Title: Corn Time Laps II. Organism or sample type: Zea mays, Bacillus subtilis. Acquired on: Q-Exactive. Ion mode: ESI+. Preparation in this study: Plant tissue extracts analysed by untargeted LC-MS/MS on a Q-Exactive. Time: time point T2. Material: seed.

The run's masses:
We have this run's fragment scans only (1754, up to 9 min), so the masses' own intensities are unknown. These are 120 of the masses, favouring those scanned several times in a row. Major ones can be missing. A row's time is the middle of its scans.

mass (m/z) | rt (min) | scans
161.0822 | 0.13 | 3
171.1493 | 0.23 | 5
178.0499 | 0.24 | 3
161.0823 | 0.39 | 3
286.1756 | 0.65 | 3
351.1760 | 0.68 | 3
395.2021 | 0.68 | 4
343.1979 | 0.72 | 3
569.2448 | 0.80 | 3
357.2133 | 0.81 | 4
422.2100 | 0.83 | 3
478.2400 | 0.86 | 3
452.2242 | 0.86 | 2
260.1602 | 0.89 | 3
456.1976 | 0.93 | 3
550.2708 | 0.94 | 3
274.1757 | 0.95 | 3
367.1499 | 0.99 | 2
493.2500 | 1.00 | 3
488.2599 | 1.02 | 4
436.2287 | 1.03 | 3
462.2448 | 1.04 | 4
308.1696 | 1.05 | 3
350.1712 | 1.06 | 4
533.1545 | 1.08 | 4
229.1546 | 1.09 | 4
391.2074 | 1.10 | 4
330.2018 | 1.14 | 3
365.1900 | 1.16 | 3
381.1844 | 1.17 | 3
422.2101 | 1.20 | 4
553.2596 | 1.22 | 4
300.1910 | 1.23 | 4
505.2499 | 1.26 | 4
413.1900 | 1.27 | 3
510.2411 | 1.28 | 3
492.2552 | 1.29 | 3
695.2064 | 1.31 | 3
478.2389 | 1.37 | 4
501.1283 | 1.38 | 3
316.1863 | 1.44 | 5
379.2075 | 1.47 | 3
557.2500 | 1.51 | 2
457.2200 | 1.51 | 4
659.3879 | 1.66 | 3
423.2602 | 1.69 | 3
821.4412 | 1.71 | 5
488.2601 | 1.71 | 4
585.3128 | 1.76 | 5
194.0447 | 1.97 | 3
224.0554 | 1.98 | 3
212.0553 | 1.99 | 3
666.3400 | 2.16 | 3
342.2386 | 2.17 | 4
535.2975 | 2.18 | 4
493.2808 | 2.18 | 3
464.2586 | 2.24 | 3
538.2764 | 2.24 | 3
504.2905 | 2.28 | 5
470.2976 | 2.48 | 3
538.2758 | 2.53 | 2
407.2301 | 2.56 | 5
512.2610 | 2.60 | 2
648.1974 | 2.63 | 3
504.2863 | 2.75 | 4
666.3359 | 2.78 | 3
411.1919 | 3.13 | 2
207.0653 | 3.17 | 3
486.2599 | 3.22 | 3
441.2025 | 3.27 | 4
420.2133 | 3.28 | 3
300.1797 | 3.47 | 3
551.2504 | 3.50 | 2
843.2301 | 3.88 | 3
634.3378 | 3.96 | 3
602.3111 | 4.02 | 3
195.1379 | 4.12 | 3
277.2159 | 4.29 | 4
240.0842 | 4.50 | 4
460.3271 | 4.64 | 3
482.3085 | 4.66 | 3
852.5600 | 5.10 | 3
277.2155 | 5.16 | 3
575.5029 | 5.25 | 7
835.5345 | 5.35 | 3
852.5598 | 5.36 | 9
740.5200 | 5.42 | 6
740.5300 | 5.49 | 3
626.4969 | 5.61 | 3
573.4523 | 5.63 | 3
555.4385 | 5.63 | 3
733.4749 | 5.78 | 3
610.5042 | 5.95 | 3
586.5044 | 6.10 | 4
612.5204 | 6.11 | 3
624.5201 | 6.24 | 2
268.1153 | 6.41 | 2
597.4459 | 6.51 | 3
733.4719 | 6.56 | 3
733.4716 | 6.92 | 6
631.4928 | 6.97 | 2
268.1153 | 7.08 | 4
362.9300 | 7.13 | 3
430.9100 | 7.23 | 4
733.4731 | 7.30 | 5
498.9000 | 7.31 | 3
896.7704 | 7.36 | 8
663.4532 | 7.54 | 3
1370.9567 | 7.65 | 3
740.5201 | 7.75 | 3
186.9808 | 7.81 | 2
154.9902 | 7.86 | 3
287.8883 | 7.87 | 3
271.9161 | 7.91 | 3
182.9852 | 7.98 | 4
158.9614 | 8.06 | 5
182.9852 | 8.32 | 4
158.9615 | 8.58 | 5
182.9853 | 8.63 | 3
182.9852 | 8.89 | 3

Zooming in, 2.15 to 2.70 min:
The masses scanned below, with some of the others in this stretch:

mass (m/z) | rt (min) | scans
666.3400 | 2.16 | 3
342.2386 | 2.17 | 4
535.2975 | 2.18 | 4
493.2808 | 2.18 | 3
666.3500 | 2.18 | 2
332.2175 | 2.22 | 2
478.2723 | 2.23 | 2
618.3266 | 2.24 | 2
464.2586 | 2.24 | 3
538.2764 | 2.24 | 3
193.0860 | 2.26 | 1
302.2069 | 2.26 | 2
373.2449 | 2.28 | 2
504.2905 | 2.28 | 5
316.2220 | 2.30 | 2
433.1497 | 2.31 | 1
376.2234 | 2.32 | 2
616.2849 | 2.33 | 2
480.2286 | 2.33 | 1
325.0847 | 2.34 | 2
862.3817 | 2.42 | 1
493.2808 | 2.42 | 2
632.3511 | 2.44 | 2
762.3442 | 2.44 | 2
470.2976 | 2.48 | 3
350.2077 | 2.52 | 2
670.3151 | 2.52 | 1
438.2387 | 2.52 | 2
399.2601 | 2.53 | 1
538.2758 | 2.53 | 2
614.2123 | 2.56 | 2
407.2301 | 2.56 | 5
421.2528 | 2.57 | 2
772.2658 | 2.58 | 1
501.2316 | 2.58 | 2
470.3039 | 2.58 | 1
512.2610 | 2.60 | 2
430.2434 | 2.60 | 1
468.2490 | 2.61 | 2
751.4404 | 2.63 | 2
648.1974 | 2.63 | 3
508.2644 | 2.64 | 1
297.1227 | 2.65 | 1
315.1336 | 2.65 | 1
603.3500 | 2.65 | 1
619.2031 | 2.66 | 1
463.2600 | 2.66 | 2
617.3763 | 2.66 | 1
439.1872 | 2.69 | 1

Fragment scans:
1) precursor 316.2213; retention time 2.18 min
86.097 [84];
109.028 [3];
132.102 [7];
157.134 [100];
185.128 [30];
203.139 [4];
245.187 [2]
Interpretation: Ion C15H30N3O4+, likely [M+H]+ of C15H29N3O4; structure open.
Peaks: m/z 185.128 C9H17N2O2+; m/z 157.134 C8H17N2O+; m/z 132.102 C6H14NO2+; m/z 86.097 C5H12N+
Candidates for C15H29N3O4 [M+H]+, with the chance of each: Leu-Ala-Leu, CC(C)CC(N)C(=O)NC(C)C(=O)NC(CC(C)C)C(=O)O 18%; Ala-Ile-Ile, CCC(C)C(NC(=O)C(NC(=O)C(C)N)C(C)CC)C(=O)O 5%; Ile-Ala-Ile, CCC(C)C(N)C(=O)NC(C)C(=O)NC(C(=O)O)C(C)CC 5%; Ile-Ala-Leu, CCC(C)C(N)C(=O)NC(C)C(=O)NC(CC(C)C)C(=O)O 4%; not listed 68%

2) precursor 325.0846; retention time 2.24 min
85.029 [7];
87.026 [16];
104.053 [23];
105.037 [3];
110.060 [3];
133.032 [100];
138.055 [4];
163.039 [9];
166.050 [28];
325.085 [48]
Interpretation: Formula candidates: C14H17N2O5S+, score 0.63. The first would be C14H16N2O5S as [M+H]+. Assuming C14H17N2O5S+: fragment formulas: 166.050 C8H8NO3+, 163.039 C9H7O3+, 133.032 C5H9O2S+, 104.053 C4H10NS+, 87.026 C4H7S+, 85.029 C4H5O2+.

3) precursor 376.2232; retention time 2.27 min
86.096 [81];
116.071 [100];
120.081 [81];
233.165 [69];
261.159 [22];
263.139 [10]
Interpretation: Tentatively Leu-Phe-Pro, CC(C)CC(N)C(=O)NC(Cc1ccccc1)C(=O)N1CCCC1C(=O)O or a related isomer (C20H29N3O4, [M+H]+). Class: Carboxylic acids and derivatives.
Peaks: m/z 263.139 C14H19N2O3+; m/z 261.159 C15H21N2O2+; m/z 233.165 C14H21N2O+; m/z 120.081 C8H10N+; m/z 116.071 C5H10NO2+; m/z 86.096 C5H12N+
Candidates for C20H29N3O4 [M+H]+, with the chance of each: Leu-Phe-Pro, CC(C)CC(N)C(=O)NC(Cc1ccccc1)C(=O)N1CCCC1C(=O)O 25%; Ile-Phe-Pro, CCC(C)C(N)C(=O)NC(Cc1ccccc1)C(=O)N1CCCC1C(=O)O 9%; Phe-Leu-Pro, CC(C)CC(NC(=O)C(N)Cc1ccccc1)C(=O)N1CCCC1C(=O)O 4%; Phe-Ile-Pro, CCC(C)C(NC(=O)C(N)Cc1ccccc1)C(=O)N1CCCC1C(=O)O 4%; not listed 58%

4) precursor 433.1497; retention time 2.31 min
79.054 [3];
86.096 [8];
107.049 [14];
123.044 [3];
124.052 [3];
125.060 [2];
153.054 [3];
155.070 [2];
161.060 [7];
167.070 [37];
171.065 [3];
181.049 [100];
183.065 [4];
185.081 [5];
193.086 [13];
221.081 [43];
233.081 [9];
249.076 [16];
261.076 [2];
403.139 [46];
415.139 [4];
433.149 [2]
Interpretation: Ion C22H25O9+, likely [M+H]+ of C22H24O9; structure open.
Peaks: m/z 433.149 precursor; m/z 415.139 C22H23O8+; m/z 403.139 C21H23O8+; m/z 249.076 C13H13O5+; m/z 233.081 C13H13O4+; m/z 221.081 C12H13O4+; m/z 193.086 C11H13O3+; m/z 185.081 C9H13O4+; m/z 181.049 C9H9O4+; m/z 167.070 C9H11O3+; m/z 161.060 C10H9O2+; m/z 107.049 C7H7O+
Candidates for C22H24O9 [M+H]+, with the chance of each: C=C(C(=O)c1cc(OC)c(O)c(OC)c1)C(CO)C(=O)c1cc(OC)c(O)c(OC)c1 18%; COc1cc(C2OC(=O)C3C(c4cc(OC)c(O)c(OC)c4)OCC23)cc(OC)c1O (in silico) 9%; not listed 73%

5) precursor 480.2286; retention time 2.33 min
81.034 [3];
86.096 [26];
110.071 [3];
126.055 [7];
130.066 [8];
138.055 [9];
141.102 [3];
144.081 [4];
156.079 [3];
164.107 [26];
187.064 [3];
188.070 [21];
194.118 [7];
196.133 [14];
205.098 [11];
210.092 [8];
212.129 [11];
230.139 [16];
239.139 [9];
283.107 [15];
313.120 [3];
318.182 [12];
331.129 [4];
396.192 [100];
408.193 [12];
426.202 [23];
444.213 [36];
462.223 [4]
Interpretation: By mass alone: 130.066 C9H8N+, 86.096 C5H12N+. Commonly read as 86.096 (leucine or isoleucine immonium), though other structures fit.

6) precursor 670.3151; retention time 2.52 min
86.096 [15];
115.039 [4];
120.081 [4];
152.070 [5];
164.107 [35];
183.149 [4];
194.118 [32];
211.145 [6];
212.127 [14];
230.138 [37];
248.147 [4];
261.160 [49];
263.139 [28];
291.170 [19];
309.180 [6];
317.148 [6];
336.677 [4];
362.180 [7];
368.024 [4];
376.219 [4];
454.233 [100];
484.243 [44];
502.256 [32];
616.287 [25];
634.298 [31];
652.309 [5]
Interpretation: Precursor loses 3 H2O to 616.287. By mass alone: 86.096 C5H12N+.

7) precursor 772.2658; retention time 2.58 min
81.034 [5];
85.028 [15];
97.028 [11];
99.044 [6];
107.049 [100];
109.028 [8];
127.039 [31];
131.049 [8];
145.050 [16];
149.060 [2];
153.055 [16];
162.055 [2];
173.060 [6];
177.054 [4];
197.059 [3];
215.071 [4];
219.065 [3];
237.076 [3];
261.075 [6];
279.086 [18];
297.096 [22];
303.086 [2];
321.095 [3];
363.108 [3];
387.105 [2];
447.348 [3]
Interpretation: Ion C34H46NO19+, likely [M+NH4]+ of C34H42O19; structure open.
Peaks: m/z 297.096 C14H17O7+; m/z 279.086 C14H15O6+; m/z 261.075 C14H13O5+; m/z 215.071 C13H11O3+; m/z 177.054 C10H9O3+; m/z 173.060 C11H9O2+; m/z 153.055 C8H9O3+; m/z 145.050 C6H9O4+; m/z 131.049 C9H7O+; m/z 127.039 C6H7O3+; m/z 109.028 C6H5O2+; m/z 107.049 C7H7O+; m/z 99.044 C5H7O2+; m/z 97.028 C5H5O2+; m/z 85.028 C4H5O2+; m/z 81.034 C5H5O+

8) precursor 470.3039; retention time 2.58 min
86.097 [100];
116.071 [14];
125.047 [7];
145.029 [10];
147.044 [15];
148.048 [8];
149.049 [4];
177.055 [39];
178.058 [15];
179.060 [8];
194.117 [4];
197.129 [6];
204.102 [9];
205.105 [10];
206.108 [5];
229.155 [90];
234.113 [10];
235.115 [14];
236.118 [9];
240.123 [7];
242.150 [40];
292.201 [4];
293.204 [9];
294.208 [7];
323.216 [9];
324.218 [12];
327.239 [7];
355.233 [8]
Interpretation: By mass alone: 116.071 C5H10NO2+, 86.097 C5H12N+. Commonly read as 86.097 (leucine or isoleucine immonium), though other structures fit.

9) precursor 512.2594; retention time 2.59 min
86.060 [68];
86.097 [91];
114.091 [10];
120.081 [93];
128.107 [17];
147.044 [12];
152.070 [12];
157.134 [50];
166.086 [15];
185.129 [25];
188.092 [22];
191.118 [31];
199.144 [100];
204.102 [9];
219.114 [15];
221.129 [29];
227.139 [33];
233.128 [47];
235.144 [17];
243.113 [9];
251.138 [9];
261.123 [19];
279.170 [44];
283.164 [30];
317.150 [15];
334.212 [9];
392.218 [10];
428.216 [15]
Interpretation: Ion C24H38N3O9+, likely [M+H]+ of C24H37N3O9; structure open.
Peaks: m/z 428.216 C23H30N3O5+; m/z 392.218 C20H30N3O5+; m/z 334.212 C18H28N3O3+; m/z 317.150 C17H21N2O4+; m/z 283.164 C14H23N2O4+; m/z 279.170 C15H23N2O3+; m/z 261.123 C14H17N2O3+; m/z 251.138 C13H19N2O3+; m/z 243.113 C14H15N2O2+; m/z 235.144 C13H19N2O2+; m/z 233.128 C13H17N2O2+; m/z 227.139 C11H19N2O3+; m/z 221.129 C12H17N2O2+; m/z 219.114 C12H15N2O2+; m/z 204.102 C12H14NO2+; m/z 199.144 C10H19N2O2+; m/z 191.118 C11H15N2O+; m/z 188.092 C8H14NO4+; m/z 185.129 C9H17N2O2+; m/z 166.086 C9H12NO2+; m/z 157.134 C8H17N2O+; m/z 152.070 C8H10NO2+; m/z 147.044 C9H7O2+; m/z 128.107 C7H14NO+; m/z 120.081 C8H10N+; m/z 114.091 C6H12NO+; m/z 86.097 C5H12N+; m/z 86.060 C4H8NO+

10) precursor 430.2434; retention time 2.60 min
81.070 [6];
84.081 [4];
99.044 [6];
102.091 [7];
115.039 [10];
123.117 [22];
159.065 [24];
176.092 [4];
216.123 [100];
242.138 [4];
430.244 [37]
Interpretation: [M+H]+ of C21H35NO8, probably COC(=O)CCC(=O)OCCN1C(C)(C)CC(OC(=O)CCC(=O)OC)CC1(C)C. Class: Carboxylic acids and derivatives.
Peaks: m/z 430.244 precursor; m/z 242.138 C12H20NO4+; m/z 216.123 C10H18NO4+; m/z 159.065 C7H11O4+; m/z 123.117 C9H15+; m/z 115.039 C5H7O3+; m/z 102.091 C5H12NO+; m/z 99.044 C5H7O2+; m/z 84.081 C5H10N+ tetrahydropyridinium (piperidine type); m/z 81.070 C6H9+
Candidates for C21H35NO8 [M+H]+, with the chance of each: COC(=O)CCC(=O)OCCN1C(C)(C)CC(OC(=O)CCC(=O)OC)CC1(C)C 78%; not listed 22%

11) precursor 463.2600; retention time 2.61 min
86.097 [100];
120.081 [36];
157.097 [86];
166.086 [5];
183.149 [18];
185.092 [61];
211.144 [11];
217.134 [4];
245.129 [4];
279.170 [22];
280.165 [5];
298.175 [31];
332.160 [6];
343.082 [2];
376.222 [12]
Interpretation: Ion C20H39N4O6S+, likely [M+H]+ of C20H38N4O6S; structure open. This scan alone may not settle the call.
Peaks: m/z 376.222 C20H30N3O4+; m/z 298.175 C14H24N3O4+; m/z 280.165 C14H22N3O3+; m/z 279.170 C15H23N2O3+; m/z 211.144 C11H19N2O2+; m/z 185.092 C8H13N2O3+; m/z 183.149 C10H19N2O+; m/z 166.086 C9H12NO2+; m/z 157.097 C7H13N2O2+; m/z 120.081 C8H10N+; m/z 86.097 C5H12N+

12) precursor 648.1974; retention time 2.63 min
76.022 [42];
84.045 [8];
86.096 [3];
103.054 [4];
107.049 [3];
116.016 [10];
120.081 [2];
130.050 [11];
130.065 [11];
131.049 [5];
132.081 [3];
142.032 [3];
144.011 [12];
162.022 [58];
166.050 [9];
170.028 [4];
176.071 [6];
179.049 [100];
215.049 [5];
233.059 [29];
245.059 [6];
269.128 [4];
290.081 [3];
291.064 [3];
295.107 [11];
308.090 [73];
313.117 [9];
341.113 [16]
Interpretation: By mass alone: 130.065 C9H8N+, 130.050 C5H8NO3+, 84.045 C4H6NO+.

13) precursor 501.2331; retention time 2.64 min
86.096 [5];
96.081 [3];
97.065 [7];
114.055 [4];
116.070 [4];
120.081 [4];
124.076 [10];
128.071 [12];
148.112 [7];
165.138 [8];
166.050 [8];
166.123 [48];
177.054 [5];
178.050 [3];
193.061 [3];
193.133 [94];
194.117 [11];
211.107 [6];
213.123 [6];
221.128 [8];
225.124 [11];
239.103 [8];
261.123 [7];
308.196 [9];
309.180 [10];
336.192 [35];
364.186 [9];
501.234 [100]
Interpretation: By mass alone: 165.138 C10H17N2+, 148.112 C10H14N+.

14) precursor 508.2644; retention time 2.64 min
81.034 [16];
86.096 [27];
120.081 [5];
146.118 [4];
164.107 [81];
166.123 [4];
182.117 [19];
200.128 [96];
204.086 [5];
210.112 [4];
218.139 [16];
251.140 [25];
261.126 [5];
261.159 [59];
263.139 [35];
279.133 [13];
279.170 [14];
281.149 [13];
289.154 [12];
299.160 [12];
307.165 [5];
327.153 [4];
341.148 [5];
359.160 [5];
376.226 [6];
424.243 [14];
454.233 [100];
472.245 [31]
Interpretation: Formula candidates: C21H44NNaO9P+, score 0.13. Precursor loses 2 H2O to 472.245, 3 H2O to 454.233. By mass alone: 120.081 C8H10N+, 86.096 C5H12N+. Commonly read as 86.096 (leucine or isoleucine immonium), though other structures fit.

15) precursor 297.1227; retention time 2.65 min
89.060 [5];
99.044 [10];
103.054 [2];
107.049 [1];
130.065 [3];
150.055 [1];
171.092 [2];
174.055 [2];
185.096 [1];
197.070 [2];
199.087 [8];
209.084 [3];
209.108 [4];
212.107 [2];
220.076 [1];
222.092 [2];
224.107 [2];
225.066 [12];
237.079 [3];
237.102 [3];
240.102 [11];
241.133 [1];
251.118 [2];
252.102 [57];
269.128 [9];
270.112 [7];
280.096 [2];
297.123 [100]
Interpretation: Likely metal adduct ion.

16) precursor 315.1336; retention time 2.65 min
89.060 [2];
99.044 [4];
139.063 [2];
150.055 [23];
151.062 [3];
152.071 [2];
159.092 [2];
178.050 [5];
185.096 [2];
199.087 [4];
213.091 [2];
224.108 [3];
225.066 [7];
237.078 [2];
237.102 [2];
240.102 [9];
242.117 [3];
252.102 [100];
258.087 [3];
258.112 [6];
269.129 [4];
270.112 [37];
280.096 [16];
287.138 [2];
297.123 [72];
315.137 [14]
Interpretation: Ion C17H19N2O4+, likely [M+H]+ of C17H18N2O4; structure open.
Peaks: m/z 315.137 precursor; m/z 297.123 C17H17N2O3+; m/z 280.096 C17H14NO3+; m/z 270.112 C16H16NO3+; m/z 269.129 C16H17N2O2+; m/z 258.112 C15H16NO3+; m/z 252.102 C16H14NO2+; m/z 240.102 C15H14NO2+; m/z 225.066 C13H9N2O2+; m/z 199.087 C12H11N2O+; m/z 178.050 C9H8NO3+; m/z 150.055 C8H8NO2+; m/z 99.044 C5H7O2+

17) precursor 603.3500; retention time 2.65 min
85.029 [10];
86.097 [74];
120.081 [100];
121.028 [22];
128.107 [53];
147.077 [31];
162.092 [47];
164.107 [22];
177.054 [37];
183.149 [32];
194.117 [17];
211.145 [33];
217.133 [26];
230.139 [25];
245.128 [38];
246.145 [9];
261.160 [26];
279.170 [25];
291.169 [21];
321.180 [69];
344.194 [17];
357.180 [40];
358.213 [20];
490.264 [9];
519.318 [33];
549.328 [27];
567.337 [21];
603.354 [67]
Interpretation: Ion C30H47N6O7+, likely [M+H]+ of C30H46N6O7; structure open. Class: Polypeptides.
Peaks: m/z 603.354 precursor; m/z 549.328 C28H45N4O7+; m/z 519.318 C27H43N4O6+; m/z 490.264 C24H36N5O6+; m/z 358.213 C20H28N3O3+; m/z 357.180 C20H25N2O4+; m/z 279.170 C15H23N2O3+; m/z 261.160 C15H21N2O2+; m/z 246.145 C10H20N3O4+; m/z 245.128 C14H17N2O2+; m/z 217.133 C13H17N2O+; m/z 211.145 C11H19N2O2+; m/z 194.117 C11H16NO2+; m/z 183.149 C10H19N2O+; m/z 177.054 C10H9O3+; m/z 164.107 C10H14NO+; m/z 162.092 C10H12NO+; m/z 147.077 C5H11N2O3+; m/z 128.107 C7H14NO+; m/z 121.028 C7H5O2+; m/z 120.081 C8H10N+; m/z 86.097 C5H12N+; m/z 85.029 C4H5O2+

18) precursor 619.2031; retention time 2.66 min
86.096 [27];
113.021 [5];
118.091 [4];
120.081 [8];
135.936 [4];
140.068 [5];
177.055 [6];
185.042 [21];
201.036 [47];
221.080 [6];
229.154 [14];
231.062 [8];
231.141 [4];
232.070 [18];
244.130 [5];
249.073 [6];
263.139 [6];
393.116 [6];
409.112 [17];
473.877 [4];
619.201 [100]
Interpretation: By mass alone: 120.081 C8H10N+, 86.096 C5H12N+. Commonly read as 120.081 (phenylalanine immonium), 86.096 (leucine or isoleucine immonium), though other structures fit.

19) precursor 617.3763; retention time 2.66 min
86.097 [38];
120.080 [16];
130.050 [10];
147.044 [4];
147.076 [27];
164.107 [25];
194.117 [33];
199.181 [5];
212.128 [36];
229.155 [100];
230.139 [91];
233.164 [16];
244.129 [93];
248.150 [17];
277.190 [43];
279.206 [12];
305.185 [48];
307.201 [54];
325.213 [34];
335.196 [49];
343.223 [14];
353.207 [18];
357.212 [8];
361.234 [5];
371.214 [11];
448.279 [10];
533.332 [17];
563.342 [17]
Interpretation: By mass alone: 130.050 C5H8NO3+, 120.080 C8H10N+, 86.097 C5H12N+. Commonly read as 120.080 (phenylalanine immonium), 86.097 (leucine or isoleucine immonium), though other structures fit.

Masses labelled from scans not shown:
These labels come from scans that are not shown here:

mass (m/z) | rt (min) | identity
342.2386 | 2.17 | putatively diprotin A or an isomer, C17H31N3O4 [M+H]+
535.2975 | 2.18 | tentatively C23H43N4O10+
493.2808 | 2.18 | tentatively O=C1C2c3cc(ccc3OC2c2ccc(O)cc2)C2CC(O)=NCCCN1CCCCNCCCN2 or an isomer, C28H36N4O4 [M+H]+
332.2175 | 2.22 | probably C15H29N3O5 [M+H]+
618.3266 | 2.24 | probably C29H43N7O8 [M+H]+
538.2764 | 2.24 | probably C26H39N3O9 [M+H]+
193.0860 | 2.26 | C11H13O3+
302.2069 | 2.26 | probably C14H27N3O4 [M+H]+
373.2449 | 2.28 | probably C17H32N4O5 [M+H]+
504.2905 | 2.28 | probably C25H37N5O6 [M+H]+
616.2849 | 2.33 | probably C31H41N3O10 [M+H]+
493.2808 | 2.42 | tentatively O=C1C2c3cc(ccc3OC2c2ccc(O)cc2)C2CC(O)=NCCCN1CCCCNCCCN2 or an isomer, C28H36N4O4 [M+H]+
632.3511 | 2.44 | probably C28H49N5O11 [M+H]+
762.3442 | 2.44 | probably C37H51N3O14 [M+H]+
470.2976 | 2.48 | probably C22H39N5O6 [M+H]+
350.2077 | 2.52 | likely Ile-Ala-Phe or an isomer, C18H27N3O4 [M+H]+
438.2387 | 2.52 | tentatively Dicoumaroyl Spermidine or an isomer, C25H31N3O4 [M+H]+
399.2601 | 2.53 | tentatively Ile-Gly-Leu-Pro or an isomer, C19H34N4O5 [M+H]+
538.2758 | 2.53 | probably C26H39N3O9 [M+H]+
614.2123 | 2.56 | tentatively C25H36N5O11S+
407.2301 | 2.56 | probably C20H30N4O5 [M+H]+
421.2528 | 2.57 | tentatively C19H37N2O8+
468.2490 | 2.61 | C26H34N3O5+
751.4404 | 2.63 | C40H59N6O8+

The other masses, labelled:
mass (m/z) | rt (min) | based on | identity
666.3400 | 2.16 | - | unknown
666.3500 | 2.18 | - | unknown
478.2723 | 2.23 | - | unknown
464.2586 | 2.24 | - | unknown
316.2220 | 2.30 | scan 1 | probably C15H29N3O4 [M+H]+
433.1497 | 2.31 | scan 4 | probably C22H24O9 [M+H]+
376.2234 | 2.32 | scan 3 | tentatively Leu-Phe-Pro or an isomer, C20H29N3O4 [M+H]+
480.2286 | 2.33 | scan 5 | unknown
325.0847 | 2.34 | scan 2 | unknown
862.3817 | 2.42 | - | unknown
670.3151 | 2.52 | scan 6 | unknown
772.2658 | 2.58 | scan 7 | probably C34H42O19 [M+NH4]+
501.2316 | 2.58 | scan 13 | unknown
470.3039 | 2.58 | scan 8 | unknown
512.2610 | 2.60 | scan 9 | probably C24H37N3O9 [M+H]+
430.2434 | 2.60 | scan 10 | likely COC(=O)CCC(=O)OCCN1C(C)(C)CC(OC(=O)CCC(=O)OC)CC1(C)C, C21H35NO8 [M+H]+, usually a lab contaminant
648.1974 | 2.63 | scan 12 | unknown
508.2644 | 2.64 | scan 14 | unknown
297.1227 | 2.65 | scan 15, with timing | probably [M+H-H2O]+ of the molecule that gives 315.1336 (C17H18N2O4)
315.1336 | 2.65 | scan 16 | probably C17H18N2O4 [M+H]+
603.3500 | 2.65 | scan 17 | probably C30H46N6O7 [M+H]+
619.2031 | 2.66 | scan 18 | unknown
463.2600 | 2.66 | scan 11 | probably C20H38N4O6S [M+H]+
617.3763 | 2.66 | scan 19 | unknown
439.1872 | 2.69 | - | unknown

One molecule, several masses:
- At 2.65 min, 2 masses probably come from one molecule, C17H18N2O4: 315.1336 [M+H]+ and 297.1227 [M+H-H2O]+.